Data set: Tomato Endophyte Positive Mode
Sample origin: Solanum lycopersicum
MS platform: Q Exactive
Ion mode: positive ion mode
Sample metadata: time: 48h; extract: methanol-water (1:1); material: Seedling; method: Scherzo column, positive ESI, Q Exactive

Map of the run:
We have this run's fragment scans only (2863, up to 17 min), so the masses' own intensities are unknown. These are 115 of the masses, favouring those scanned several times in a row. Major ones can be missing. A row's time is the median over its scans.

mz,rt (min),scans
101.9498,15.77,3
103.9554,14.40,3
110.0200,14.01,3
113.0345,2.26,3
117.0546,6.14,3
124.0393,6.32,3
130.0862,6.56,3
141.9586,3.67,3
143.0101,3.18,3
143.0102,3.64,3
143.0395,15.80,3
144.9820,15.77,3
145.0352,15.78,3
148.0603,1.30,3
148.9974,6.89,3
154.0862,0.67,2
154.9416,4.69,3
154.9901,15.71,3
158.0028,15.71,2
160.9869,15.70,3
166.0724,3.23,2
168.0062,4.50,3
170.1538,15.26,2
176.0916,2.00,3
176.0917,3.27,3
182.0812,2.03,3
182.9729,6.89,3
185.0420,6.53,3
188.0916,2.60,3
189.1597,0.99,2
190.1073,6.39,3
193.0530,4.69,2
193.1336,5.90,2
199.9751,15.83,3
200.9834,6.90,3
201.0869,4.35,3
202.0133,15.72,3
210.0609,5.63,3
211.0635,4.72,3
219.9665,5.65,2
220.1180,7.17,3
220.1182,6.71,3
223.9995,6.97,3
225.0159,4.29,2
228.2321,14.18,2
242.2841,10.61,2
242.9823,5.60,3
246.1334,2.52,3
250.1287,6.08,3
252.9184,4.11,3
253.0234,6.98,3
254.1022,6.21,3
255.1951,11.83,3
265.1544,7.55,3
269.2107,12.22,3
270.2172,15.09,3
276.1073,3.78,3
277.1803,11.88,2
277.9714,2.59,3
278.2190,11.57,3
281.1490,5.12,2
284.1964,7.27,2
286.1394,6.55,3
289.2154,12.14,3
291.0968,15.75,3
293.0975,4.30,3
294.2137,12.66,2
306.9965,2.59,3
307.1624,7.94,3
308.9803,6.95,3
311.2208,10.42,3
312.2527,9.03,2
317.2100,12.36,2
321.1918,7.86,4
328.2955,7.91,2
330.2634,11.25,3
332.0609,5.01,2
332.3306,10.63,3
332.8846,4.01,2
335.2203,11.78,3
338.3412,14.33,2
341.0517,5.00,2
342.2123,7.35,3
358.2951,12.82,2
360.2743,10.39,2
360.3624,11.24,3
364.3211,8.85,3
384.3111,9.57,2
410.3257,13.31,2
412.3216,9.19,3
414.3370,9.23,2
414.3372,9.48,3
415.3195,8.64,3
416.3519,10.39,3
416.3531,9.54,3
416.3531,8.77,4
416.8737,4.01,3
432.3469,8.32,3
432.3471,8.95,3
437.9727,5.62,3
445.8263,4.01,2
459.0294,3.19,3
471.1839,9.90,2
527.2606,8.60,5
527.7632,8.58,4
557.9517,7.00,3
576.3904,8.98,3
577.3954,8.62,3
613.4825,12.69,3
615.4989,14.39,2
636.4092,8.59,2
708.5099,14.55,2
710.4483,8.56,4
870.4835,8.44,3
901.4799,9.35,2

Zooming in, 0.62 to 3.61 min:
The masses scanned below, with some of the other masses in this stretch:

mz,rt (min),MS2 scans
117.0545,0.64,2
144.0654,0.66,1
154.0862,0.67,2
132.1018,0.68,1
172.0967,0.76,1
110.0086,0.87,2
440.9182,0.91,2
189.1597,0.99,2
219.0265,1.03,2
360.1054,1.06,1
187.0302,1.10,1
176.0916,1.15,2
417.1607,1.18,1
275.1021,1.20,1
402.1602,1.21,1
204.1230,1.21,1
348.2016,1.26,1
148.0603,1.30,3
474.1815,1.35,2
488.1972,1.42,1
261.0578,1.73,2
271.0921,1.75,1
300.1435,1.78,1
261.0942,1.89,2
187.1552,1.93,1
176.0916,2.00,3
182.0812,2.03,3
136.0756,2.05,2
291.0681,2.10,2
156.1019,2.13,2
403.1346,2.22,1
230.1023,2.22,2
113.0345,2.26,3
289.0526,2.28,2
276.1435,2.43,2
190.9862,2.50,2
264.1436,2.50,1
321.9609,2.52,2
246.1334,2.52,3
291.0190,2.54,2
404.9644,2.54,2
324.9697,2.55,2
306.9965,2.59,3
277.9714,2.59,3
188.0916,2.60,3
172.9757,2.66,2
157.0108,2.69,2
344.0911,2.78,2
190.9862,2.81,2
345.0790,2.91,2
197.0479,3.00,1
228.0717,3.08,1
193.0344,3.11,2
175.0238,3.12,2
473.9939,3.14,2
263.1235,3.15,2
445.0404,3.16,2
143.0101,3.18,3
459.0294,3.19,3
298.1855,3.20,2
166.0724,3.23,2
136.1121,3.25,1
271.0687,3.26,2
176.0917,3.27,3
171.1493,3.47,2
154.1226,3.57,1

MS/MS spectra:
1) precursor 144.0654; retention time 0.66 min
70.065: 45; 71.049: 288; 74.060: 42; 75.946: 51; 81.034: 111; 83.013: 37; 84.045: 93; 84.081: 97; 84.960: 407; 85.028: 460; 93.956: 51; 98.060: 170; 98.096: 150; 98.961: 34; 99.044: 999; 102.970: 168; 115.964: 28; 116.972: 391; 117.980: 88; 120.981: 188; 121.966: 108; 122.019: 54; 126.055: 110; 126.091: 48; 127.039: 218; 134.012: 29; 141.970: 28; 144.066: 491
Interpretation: Ion formula C6H10NO3+; adduct and structure open. A better scan would help confirm this. Confidence 0.97.
Peak assignments:
70.065 C4H8N+ (C2H2O3 lost)
71.049 C4H7O+ (C2H3NO2 lost)
74.060 C3H8NO+ (C3H2O2 lost)
81.034 C5H5O+ (CH5NO2 lost)
84.045 C4H6NO+ (C2H4O2 lost)
85.028 C4H5O2+ (C2H5NO lost)
98.060 C5H8NO+ (CH2O2 lost)
99.044 C5H7O2+ (CH3NO lost)
126.055 C6H8NO2+ (H2O lost)
127.039 C6H7O3+ (NH3 lost)
144.066 C6H10NO3+ precursor

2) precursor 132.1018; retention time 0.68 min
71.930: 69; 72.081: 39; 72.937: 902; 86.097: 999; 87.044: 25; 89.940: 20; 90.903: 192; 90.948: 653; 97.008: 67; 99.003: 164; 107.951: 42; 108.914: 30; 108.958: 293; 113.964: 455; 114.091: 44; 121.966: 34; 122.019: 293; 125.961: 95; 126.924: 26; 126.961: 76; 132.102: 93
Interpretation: [M+H]+ of C6H13NO2; a weak lead is Leucine, CC(C)CC(N)C(=O)O or something close to it. Much of the strong signal is not assigned to this ion.

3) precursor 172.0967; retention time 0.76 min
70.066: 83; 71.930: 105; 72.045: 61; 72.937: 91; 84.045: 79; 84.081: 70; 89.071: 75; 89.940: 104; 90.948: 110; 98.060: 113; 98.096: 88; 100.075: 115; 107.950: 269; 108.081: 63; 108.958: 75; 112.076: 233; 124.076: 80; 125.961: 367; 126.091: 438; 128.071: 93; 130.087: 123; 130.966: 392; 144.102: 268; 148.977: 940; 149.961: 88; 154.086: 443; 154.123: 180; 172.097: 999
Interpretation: Ion formula C8H14NO3+; adduct and structure open.

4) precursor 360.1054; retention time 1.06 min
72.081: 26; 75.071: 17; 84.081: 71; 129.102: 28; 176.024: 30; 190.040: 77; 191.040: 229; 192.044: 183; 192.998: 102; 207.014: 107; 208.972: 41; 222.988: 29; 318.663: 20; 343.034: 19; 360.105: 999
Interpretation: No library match. Formula candidates: C16H19NNaO7+, score 0.60. If right, neutral C16H19NO7, [M+Na]+. Assuming C16H19NNaO7+: fragments: 84.081 C5H10N+, 72.081 C4H10N+.

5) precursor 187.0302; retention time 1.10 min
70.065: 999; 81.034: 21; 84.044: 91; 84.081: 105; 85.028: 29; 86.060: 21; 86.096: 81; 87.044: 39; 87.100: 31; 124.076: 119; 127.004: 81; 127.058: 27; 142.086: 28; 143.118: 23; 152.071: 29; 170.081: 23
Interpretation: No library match. Formula: undetermined. Fragments with one fitting formula: 84.044 C4H6NO+.

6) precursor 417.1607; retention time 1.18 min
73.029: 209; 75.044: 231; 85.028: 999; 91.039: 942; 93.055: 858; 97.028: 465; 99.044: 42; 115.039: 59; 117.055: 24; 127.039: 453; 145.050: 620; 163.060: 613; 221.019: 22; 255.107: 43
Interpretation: Likely formula C15H28O13 ([M+H]+, ion C15H29O13+). Confidence 0.98.
Peak assignments:
73.029 C3H5O2+
75.044 C3H7O2+
85.028 C4H5O2+
91.039 C3H7O3+
93.055 C3H9O3+
97.028 C5H5O2+
99.044 C5H7O2+
115.039 C5H7O3+
127.039 C6H7O3+
145.050 C6H9O4+
163.060 C6H11O5+
255.107 C9H19O8+ (C6H10O5 lost)

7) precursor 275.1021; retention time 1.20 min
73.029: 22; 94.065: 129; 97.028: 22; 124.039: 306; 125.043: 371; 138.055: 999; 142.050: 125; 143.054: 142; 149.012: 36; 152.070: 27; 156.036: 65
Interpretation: Best ion formula, uncertain: C14H15N2O4+. Confidence 0.89.
Peak assignments:
94.065 C6H8N+ (C8H7NO4 lost)
124.039 C6H6NO2+ (C8H9NO2 lost)
138.055 C7H8NO2+ (C7H7NO2 lost)
142.050 C6H8NO3+ (C8H7NO lost)

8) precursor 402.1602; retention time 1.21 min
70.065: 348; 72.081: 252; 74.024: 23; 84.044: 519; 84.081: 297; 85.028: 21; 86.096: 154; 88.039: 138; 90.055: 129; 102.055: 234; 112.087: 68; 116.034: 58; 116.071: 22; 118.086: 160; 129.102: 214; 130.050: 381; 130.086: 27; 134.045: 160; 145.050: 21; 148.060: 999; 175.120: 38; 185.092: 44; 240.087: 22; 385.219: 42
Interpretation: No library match. Formula: undetermined. Fragments with one fitting formula: 130.050 C5H8NO3+, 129.102 C6H13N2O+, 118.086 C5H12NO2+, 116.034 C4H6NO3+, 112.087 C5H10N3+, 102.055 C4H8NO2+, 90.055 C3H8NO2+, 88.039 C3H6NO2+, 86.096 C5H12N+, 84.081 C5H10N+, 84.044 C4H6NO+, 72.081 C4H10N+, 70.065 C4H8N+.

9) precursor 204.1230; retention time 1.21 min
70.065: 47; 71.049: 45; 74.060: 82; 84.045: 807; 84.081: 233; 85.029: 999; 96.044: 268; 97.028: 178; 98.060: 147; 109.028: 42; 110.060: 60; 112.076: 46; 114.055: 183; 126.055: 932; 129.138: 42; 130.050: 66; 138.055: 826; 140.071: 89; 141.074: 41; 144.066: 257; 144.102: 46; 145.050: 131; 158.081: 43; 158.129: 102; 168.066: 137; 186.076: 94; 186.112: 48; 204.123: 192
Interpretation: [M]+ of C9H18NO4; a weak lead is Acetylcarnitine, CC(=O)OC(CC(=O)O)C[N+](C)(C)C or something close to it. Confidence 0.54.
Peak assignments:
70.065 C4H8N+ (C5H10O4 lost)
71.049 C4H7O+ (C5H11NO3 lost)
74.060 C3H8NO+ (C6H10O3 lost)
84.045 C4H6NO+ (C5H12O3 lost)
84.081 C5H10N+ (C4H8O4 lost)
85.029 C4H5O2+ (C5H13NO2 lost)
96.044 C5H6NO+
97.028 C5H5O2+
98.060 C5H8NO+ (C4H10O3 lost)
109.028 C6H5O2+
110.060 C6H8NO+
112.076 C6H10NO+ (C3H8O3 lost)
114.055 C5H8NO2+ (C4H10O2 lost)
126.055 C6H8NO2+
130.050 C5H8NO3+ (C4H10O lost)
138.055 C7H8NO2+
140.071 C7H10NO2+
144.066 C6H10NO3+ (C3H8O lost)
144.102 C7H14NO2+ (C2H4O2 lost)
145.050 C6H9O4+ (C3H9N lost)
158.081 C7H12NO3+ (C2H6O lost)
186.112 C9H16NO3+ (H2O lost)
204.123 C9H18NO4+ precursor

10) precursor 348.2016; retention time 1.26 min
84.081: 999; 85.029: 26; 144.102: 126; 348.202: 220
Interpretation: The ion is best explained as C16H30NO7+.

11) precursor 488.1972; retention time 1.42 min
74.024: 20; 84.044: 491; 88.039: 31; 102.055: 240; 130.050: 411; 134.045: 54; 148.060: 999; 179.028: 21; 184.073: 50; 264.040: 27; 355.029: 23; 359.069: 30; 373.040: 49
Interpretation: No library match. Formula: undetermined. Fragments with one fitting formula: 130.050 C5H8NO3+, 102.055 C4H8NO2+, 84.044 C4H6NO+.

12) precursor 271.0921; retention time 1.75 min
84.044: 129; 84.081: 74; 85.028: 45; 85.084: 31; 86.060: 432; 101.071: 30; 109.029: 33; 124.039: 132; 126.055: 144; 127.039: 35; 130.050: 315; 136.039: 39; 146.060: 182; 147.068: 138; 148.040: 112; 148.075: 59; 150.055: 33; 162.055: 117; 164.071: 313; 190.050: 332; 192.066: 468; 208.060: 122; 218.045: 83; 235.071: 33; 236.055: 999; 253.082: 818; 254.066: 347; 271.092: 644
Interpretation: Likely formula C11H14N2O6 ([M+H]+, ion C11H15N2O6+). Confidence 0.98. Likely class: Carboxylic acids and derivatives.
Peak assignments:
84.044 C4H6NO+ (C7H9NO5 lost)
84.081 C5H10N+ (C6H5NO6 lost)
85.028 C4H5O2+ (C7H10N2O4 lost)
86.060 C4H8NO+ (C7H7NO5 lost)
124.039 C6H6NO2+ (C5H9NO4 lost)
126.055 C6H8NO2+ (C5H7NO4 lost)
130.050 C5H8NO3+ (C6H7NO3 lost)
146.060 C9H8NO+ (C2H7NO5 lost)
147.068 C9H9NO+•
148.040 C8H6NO2+ (C3H9NO4 lost)
148.075 C9H10NO+ (C2H5NO5 lost)
162.055 C9H8NO2+ (C2H7NO4 lost)
164.071 C9H10NO2+ (C2H5NO4 lost)
190.050 C10H8NO3+
192.066 C10H10NO3+ (CH5NO3 lost)
208.060 C10H10NO4+ (CH5NO2 lost)
218.045 C11H8NO4+ (2 H2O + NH3 lost)
236.055 C11H10NO5+ (H2O + NH3 lost)
253.082 C11H13N2O5+ (H2O lost)
254.066 C11H12NO6+ (NH3 lost)
271.092 C11H15N2O6+ precursor

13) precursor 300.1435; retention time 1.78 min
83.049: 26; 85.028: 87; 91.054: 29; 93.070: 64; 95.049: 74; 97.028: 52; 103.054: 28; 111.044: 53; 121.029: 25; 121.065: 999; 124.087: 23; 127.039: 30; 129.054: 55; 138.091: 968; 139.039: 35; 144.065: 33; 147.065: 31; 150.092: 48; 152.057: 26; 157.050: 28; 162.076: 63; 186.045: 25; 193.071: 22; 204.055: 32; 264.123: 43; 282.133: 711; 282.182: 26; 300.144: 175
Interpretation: Likely formula C14H21NO6 ([M+H]+, ion C14H22NO6+). Confidence 0.95.
Ranked candidates for C14H21NO6 [M+H]+:
OCC1OC(NCCc2ccc(O)cc2)C(O)C(O)C1O (in silico): 0.07
NCCc1ccc(OC2OC(CO)C(O)C(O)C2O)cc1 (in silico): 0.03
something else: 0.90
Peak assignments:
85.028 C4H5O2+
93.070 C7H9+
95.049 C6H7O+
97.028 C5H5O2+
111.044 C6H7O2+ (C8H15NO4 lost)
121.065 C8H9O+ (C6H13NO5 lost)
129.054 C6H9O3+ (C8H13NO3 lost)
138.091 C8H12NO+ (C6H10O5 lost)
150.092 C9H12NO+ (C5H10O5 lost)
162.076 C6H12NO4+ (C8H10O2 lost)
264.123 C14H18NO4+ (2 H2O lost)
282.133 C14H20NO5+ (H2O lost)
300.144 C14H22NO6+ precursor

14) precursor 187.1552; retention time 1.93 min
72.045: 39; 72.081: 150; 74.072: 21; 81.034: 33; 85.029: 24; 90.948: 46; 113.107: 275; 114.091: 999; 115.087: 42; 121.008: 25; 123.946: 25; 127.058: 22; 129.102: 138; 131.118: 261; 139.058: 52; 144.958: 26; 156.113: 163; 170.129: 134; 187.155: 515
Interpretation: Likely formula C8H18N4O ([M+H]+, ion C8H19N4O+). Confidence 0.94.
Ranked candidates for C8H18N4O [M+H]+:
CN=C(N)NCCCCNC(C)=O (in silico): 0.13
something else: 0.87
Peak assignments:
72.081 C4H10N+ (C4H9N3O lost)
113.107 C6H13N2+ (C2H6N2O lost)
114.091 C6H12NO+ (C2H7N3 lost)
115.087 C5H11N2O+ (C3H8N2 lost)
129.102 C6H13N2O+ (C2H6N2 lost)
131.118 C6H15N2O+ (C2H4N2 lost)
156.113 C7H14N3O+ (CH5N lost)
170.129 C8H16N3O+ (NH3 lost)
187.155 C8H19N4O+ precursor

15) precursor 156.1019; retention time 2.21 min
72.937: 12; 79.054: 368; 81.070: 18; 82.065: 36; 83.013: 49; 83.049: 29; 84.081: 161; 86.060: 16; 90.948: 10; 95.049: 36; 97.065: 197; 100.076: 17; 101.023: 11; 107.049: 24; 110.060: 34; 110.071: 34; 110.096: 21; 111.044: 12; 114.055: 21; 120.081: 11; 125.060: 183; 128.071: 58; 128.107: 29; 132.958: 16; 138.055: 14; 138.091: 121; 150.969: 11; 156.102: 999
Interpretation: Ion formula C8H14NO2+; adduct and structure open. Confidence 0.99.
Peak assignments:
79.054 C6H7+ (C2H7NO2 lost)
81.070 C6H9+ (C2H5NO2 lost)
82.065 C5H8N+ (C3H6O2 lost)
83.013 C4H3O2+ (C4H11N lost)
83.049 C5H7O+ (C3H7NO lost)
84.081 C5H10N+ (C3H4O2 lost)
86.060 C4H8NO+ (C4H6O lost)
95.049 C6H7O+ (C2H7NO lost)
97.065 C6H9O+ (C2H5NO lost)
100.076 C5H10NO+ (C3H4O lost)
107.049 C7H7O+
110.060 C6H8NO+ (C2H6O lost)
110.096 C7H12N+ (CH2O2 lost)
114.055 C5H8NO2+ (C3H6 lost)
125.060 C7H9O2+ (CH5N lost)
128.071 C6H10NO2+ (C2H4 lost)
128.107 C7H14NO+ (CO lost)
138.091 C8H12NO+ (H2O lost)
156.102 C8H14NO2+ precursor

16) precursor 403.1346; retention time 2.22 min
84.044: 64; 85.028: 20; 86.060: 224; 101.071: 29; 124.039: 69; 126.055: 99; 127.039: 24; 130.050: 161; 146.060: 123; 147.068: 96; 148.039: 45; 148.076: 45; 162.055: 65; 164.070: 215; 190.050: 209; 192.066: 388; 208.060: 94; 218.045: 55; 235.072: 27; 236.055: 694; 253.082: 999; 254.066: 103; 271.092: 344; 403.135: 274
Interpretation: Likely formula C16H22N2O10 ([M+H]+, ion C16H23N2O10+). Confidence 0.92.
Ranked candidates for C16H22N2O10 [M+H]+:
NC(=O)CCC(NC(=O)c1ccc(COC2OCC(O)C(O)C2O)o1)C(=O)O (in silico): 0.21
something else: 0.79
Peak assignments:
84.044 C4H6NO+
86.060 C4H8NO+
124.039 C6H6NO2+
126.055 C6H8NO2+
130.050 C5H8NO3+
146.060 C9H8NO+
148.039 C8H6NO2+
148.076 C9H10NO+
162.055 C9H8NO2+
164.070 C9H10NO2+
190.050 C10H8NO3+
192.066 C10H10NO3+
208.060 C10H10NO4+ (C6H13NO6 lost)
218.045 C11H8NO4+
236.055 C11H10NO5+ (C5H13NO5 lost)
253.082 C11H13N2O5+ (C5H10O5 lost)
254.066 C11H12NO6+ (C5H11NO4 lost)
271.092 C11H15N2O6+ (C5H8O4 lost)
403.135 C16H23N2O10+ precursor

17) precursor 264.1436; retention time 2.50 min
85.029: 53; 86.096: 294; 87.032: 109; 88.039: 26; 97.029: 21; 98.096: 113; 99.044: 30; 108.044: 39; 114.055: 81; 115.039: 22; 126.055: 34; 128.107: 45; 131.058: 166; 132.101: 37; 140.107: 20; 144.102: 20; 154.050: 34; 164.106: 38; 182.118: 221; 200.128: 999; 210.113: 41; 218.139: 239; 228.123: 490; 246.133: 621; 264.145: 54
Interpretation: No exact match. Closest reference: a known compound, CC(C)(C)C(N)C(=O)OCC(=O)C(O)C(O)C(O)CO ([M+H]+ 294.1547), shifted by -30.0106 (-CH2O). That gives C11H21NO6 ([M+H]+). The scaffold is a hypothesis.
Peak assignments:
85.029 C4H5O2+ (C7H17NO4 lost)
86.096 C5H12N+ (C6H10O6 lost)
97.029 C5H5O2+
98.096 C6H12N+ (C5H10O6 lost)
126.055 C6H8NO2+
128.107 C7H14NO+ (C4H8O5 lost)
132.101 C6H14NO2+ (C5H8O4 lost)
140.107 C8H14NO+ (C3H8O5 lost)
144.102 C7H14NO2+ (C4H8O4 lost)
164.106 C10H14NO+
182.118 C10H16NO2+
200.128 C10H18NO3+ (CH2O2 + H2O lost)
210.113 C11H16NO3+ (3 H2O lost)
218.139 C10H20NO4+ (CH2O2 lost)
228.123 C11H18NO4+ (2 H2O lost)
246.133 C11H20NO5+ (H2O lost)
264.145 C11H22NO6+ precursor

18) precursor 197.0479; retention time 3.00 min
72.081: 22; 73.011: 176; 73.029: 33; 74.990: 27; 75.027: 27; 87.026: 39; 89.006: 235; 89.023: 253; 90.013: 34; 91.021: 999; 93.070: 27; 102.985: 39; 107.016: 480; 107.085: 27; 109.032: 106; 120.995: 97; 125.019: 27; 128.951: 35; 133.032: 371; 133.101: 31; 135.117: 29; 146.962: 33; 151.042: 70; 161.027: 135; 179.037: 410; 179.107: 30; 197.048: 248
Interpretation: Likely formula C6H12O5S ([M+H]+, ion C6H13O5S+). Confidence 0.91.
Ranked candidates for C6H12O5S [M+H]+:
O=C(O)C(O)CSCC(O)CO (in silico): 0.17
something else: 0.83
Peak assignments:
73.011 C3H5S+ (C3H8O5 lost)
89.006 C3H5OS+ (C3H8O4 lost)
89.023 C3H5O3+ (C3H8O2S lost)
91.021 C3H7OS+ (C3H6O4 lost)
107.016 C3H7O2S+ (C3H6O3 lost)
109.032 C3H9O2S+ (C3H4O3 lost)
120.995 C3H5O3S+ (C3H8O2 lost)
133.032 C5H9O2S+ (CH2O2 + H2O lost)
151.042 C5H11O3S+ (CH2O2 lost)
161.027 C6H9O3S+ (2 H2O lost)
179.037 C6H11O4S+ (H2O lost)
197.048 C6H13O5S+ precursor

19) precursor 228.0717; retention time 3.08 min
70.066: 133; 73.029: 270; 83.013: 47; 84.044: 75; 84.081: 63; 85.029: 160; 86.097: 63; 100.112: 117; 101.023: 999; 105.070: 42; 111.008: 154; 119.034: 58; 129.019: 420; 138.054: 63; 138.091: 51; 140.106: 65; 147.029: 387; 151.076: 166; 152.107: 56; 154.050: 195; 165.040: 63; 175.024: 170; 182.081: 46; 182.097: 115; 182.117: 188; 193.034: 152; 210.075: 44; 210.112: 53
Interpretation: Likely formula C6H10O8 ([M+NH4]+, ion C6H14NO8+). Confidence 0.97.
Ranked candidates for C6H10O8 [M+NH4]+:
5-formyloxy-2,3,4,5-tetrahydroxypentanoic acid, O=COC(O)C(O)C(O)C(O)C(=O)O: 0.39
Mucic acid, O=C(O)C(O)C(O)C(O)C(O)C(=O)O: 0.08
3,4,5,5,6-pentahydroxyoxane-2-carboxylic acid, O=C(O)C1OC(O)C(O)(O)C(O)C1O: 0.06
3,3,4,5,6-pentahydroxyoxane-2-carboxylic acid, O=C(O)C1OC(O)C(O)C(O)C1(O)O: 0.03
something else: 0.44
Peak assignments:
73.029 C3H5O2+ (C3H9NO6 lost)
83.013 C4H3O2+
85.029 C4H5O2+
101.023 C4H5O3+
111.008 C5H3O3+
119.034 C4H7O4+ (C2H7NO4 lost)
129.019 C5H5O4+
147.029 C5H7O5+
165.040 C5H9O6+ (CH5NO2 lost)
175.024 C6H7O6+ (2 H2O + NH3 lost)
193.034 C6H9O7+ (H2O + NH3 lost)

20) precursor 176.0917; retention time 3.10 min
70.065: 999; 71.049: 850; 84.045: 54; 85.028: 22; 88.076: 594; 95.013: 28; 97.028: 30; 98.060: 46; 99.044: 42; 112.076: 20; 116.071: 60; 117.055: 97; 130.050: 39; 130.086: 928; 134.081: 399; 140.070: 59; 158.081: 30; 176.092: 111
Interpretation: Level 3: related to the [M+H]+ ion of a known compound, CC(=O)NC(C(=O)O)C(C)O, with +CH2 (+14.0157 Da). So [M+H]+ of C7H13NO4. Treat the relationship as a lead only.
Peak assignments:
70.065 C4H8N+ (C3H6O4 lost)
71.049 C4H7O+ (C3H7NO3 lost)
84.045 C4H6NO+ (C3H8O3 lost)
88.076 C4H10NO+ (C3H4O3 lost)
98.060 C5H8NO+ (C2H6O3 lost)
112.076 C6H10NO+ (CH2O2 + H2O lost)
116.071 C5H10NO2+ (C2H4O2 lost)
130.086 C6H12NO2+ (CH2O2 lost)
134.081 C5H12NO3+ (C2H2O lost)
140.070 C7H10NO2+ (2 H2O lost)
158.081 C7H12NO3+ (H2O lost)
176.092 C7H14NO4+ precursor

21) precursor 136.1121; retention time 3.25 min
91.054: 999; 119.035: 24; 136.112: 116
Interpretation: Ion formula C9H14N+; adduct and structure open. Confidence 1.00.
Peak assignments:
91.054 C7H7+ (C2H7N lost)
136.112 C9H14N+ precursor

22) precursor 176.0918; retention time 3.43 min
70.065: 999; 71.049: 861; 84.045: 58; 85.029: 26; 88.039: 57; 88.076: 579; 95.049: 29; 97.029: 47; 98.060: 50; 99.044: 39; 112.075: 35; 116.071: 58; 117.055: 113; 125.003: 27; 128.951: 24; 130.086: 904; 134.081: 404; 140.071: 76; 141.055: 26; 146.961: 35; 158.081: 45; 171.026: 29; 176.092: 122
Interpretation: Level 3: related to the [M+H]+ ion of a known compound, CC(=O)NC(C(=O)O)C(C)O, with +CH2 (+14.0157 Da). That gives C7H13NO4 ([M+H]+). The scaffold is a hypothesis.
Peak assignments:
70.065 C4H8N+ (C3H6O4 lost)
71.049 C4H7O+ (C3H7NO3 lost)
84.045 C4H6NO+ (C3H8O3 lost)
88.076 C4H10NO+ (C3H4O3 lost)
98.060 C5H8NO+ (C2H6O3 lost)
112.075 C6H10NO+ (CH2O2 + H2O lost)
116.071 C5H10NO2+ (C2H4O2 lost)
130.086 C6H12NO2+ (CH2O2 lost)
134.081 C5H12NO3+ (C2H2O lost)
140.071 C7H10NO2+ (2 H2O lost)
158.081 C7H12NO3+ (H2O lost)
176.092 C7H14NO4+ precursor

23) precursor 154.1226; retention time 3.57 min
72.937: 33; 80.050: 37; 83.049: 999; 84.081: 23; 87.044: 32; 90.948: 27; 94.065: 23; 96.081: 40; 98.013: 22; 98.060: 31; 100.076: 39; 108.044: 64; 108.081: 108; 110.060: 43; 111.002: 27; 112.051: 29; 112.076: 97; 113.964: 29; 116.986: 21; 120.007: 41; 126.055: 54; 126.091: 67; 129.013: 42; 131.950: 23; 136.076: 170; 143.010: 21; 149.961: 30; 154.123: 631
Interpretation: Ion formula C9H16NO+; adduct and structure open. Confidence 0.98.
Peak assignments:
83.049 C5H7O+ (C4H9N lost)
96.081 C6H10N+ (C3H6O lost)
108.081 C7H10N+ (C2H6O lost)
110.060 C6H8NO+ (C3H8 lost)
112.076 C6H10NO+ (C3H6 lost)
126.091 C7H12NO+ (C2H4 lost)
154.123 C9H16NO+ precursor

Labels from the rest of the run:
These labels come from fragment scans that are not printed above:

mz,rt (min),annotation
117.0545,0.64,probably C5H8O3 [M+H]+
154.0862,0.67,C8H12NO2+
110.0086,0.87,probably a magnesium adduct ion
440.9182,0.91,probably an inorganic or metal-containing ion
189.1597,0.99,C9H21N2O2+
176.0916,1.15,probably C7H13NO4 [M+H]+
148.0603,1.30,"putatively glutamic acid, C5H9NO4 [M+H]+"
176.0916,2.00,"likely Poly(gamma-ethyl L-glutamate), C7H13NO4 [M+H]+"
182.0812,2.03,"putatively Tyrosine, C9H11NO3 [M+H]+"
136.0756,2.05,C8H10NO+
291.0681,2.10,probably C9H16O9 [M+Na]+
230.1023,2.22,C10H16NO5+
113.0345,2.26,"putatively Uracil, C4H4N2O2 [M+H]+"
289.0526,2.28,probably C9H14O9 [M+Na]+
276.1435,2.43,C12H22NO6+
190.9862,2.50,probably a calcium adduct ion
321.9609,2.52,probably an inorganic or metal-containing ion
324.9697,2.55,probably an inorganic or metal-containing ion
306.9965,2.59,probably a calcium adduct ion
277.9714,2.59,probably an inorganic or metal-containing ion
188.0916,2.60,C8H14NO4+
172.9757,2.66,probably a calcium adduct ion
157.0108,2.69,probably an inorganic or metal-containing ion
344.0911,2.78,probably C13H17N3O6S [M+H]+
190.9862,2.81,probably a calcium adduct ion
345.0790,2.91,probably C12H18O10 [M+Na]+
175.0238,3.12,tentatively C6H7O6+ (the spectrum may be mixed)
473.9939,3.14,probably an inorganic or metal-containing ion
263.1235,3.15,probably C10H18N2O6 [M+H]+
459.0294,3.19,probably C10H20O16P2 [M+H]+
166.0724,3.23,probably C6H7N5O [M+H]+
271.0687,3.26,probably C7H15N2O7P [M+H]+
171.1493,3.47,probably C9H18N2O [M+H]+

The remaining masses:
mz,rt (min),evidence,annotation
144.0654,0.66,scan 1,probably C6H10NO3+
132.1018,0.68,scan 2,"tentatively Leucine or an isomer, C6H13NO2 [M+H]+ (the spectrum may be mixed)"
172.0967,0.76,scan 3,probably C8H14NO3+
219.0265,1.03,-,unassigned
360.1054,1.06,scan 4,unassigned
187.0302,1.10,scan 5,unassigned
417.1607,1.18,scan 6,probably C15H28O13 [M+H]+
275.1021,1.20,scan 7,tentatively C14H15N2O4+
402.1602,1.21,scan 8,unassigned
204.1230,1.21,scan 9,"tentatively Acetylcarnitine or an isomer, C9H18NO4 [M]+"
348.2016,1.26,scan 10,C16H30NO7+
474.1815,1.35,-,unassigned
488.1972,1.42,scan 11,unassigned
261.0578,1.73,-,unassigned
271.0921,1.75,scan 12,probably C11H14N2O6 [M+H]+
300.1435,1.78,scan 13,probably C14H21NO6 [M+H]+
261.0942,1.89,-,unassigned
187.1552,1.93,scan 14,probably C8H18N4O [M+H]+
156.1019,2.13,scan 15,C8H14NO2+
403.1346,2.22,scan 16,probably C16H22N2O10 [M+H]+
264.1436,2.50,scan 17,probably C11H21NO6 [M+H]+
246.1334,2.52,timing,probably [M+H-H2O]+ of the molecule that gives 264.1436 (C11H21NO6)
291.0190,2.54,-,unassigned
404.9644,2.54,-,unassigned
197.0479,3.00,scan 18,probably C6H12O5S [M+H]+
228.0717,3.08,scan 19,probably C6H10O8 [M+NH4]+
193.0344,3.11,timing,probably [M+H-H2O]+ of the molecule that gives 228.0717 (C6H10O8)
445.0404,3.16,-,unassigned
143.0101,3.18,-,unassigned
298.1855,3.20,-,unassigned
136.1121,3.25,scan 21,C9H14N+
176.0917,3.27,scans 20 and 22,probably C7H13NO4 [M+H]+
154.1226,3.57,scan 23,C9H16NO+

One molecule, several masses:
- At 2.50 min, 2 masses probably come from one molecule, C11H21NO6: 264.1436 [M+H]+ and 246.1334 [M+H-H2O]+.
- At 3.08 min, 2 masses probably come from one molecule, C6H10O8: 228.0717 [M+NH4]+ and 193.0344 [M+H-H2O]+.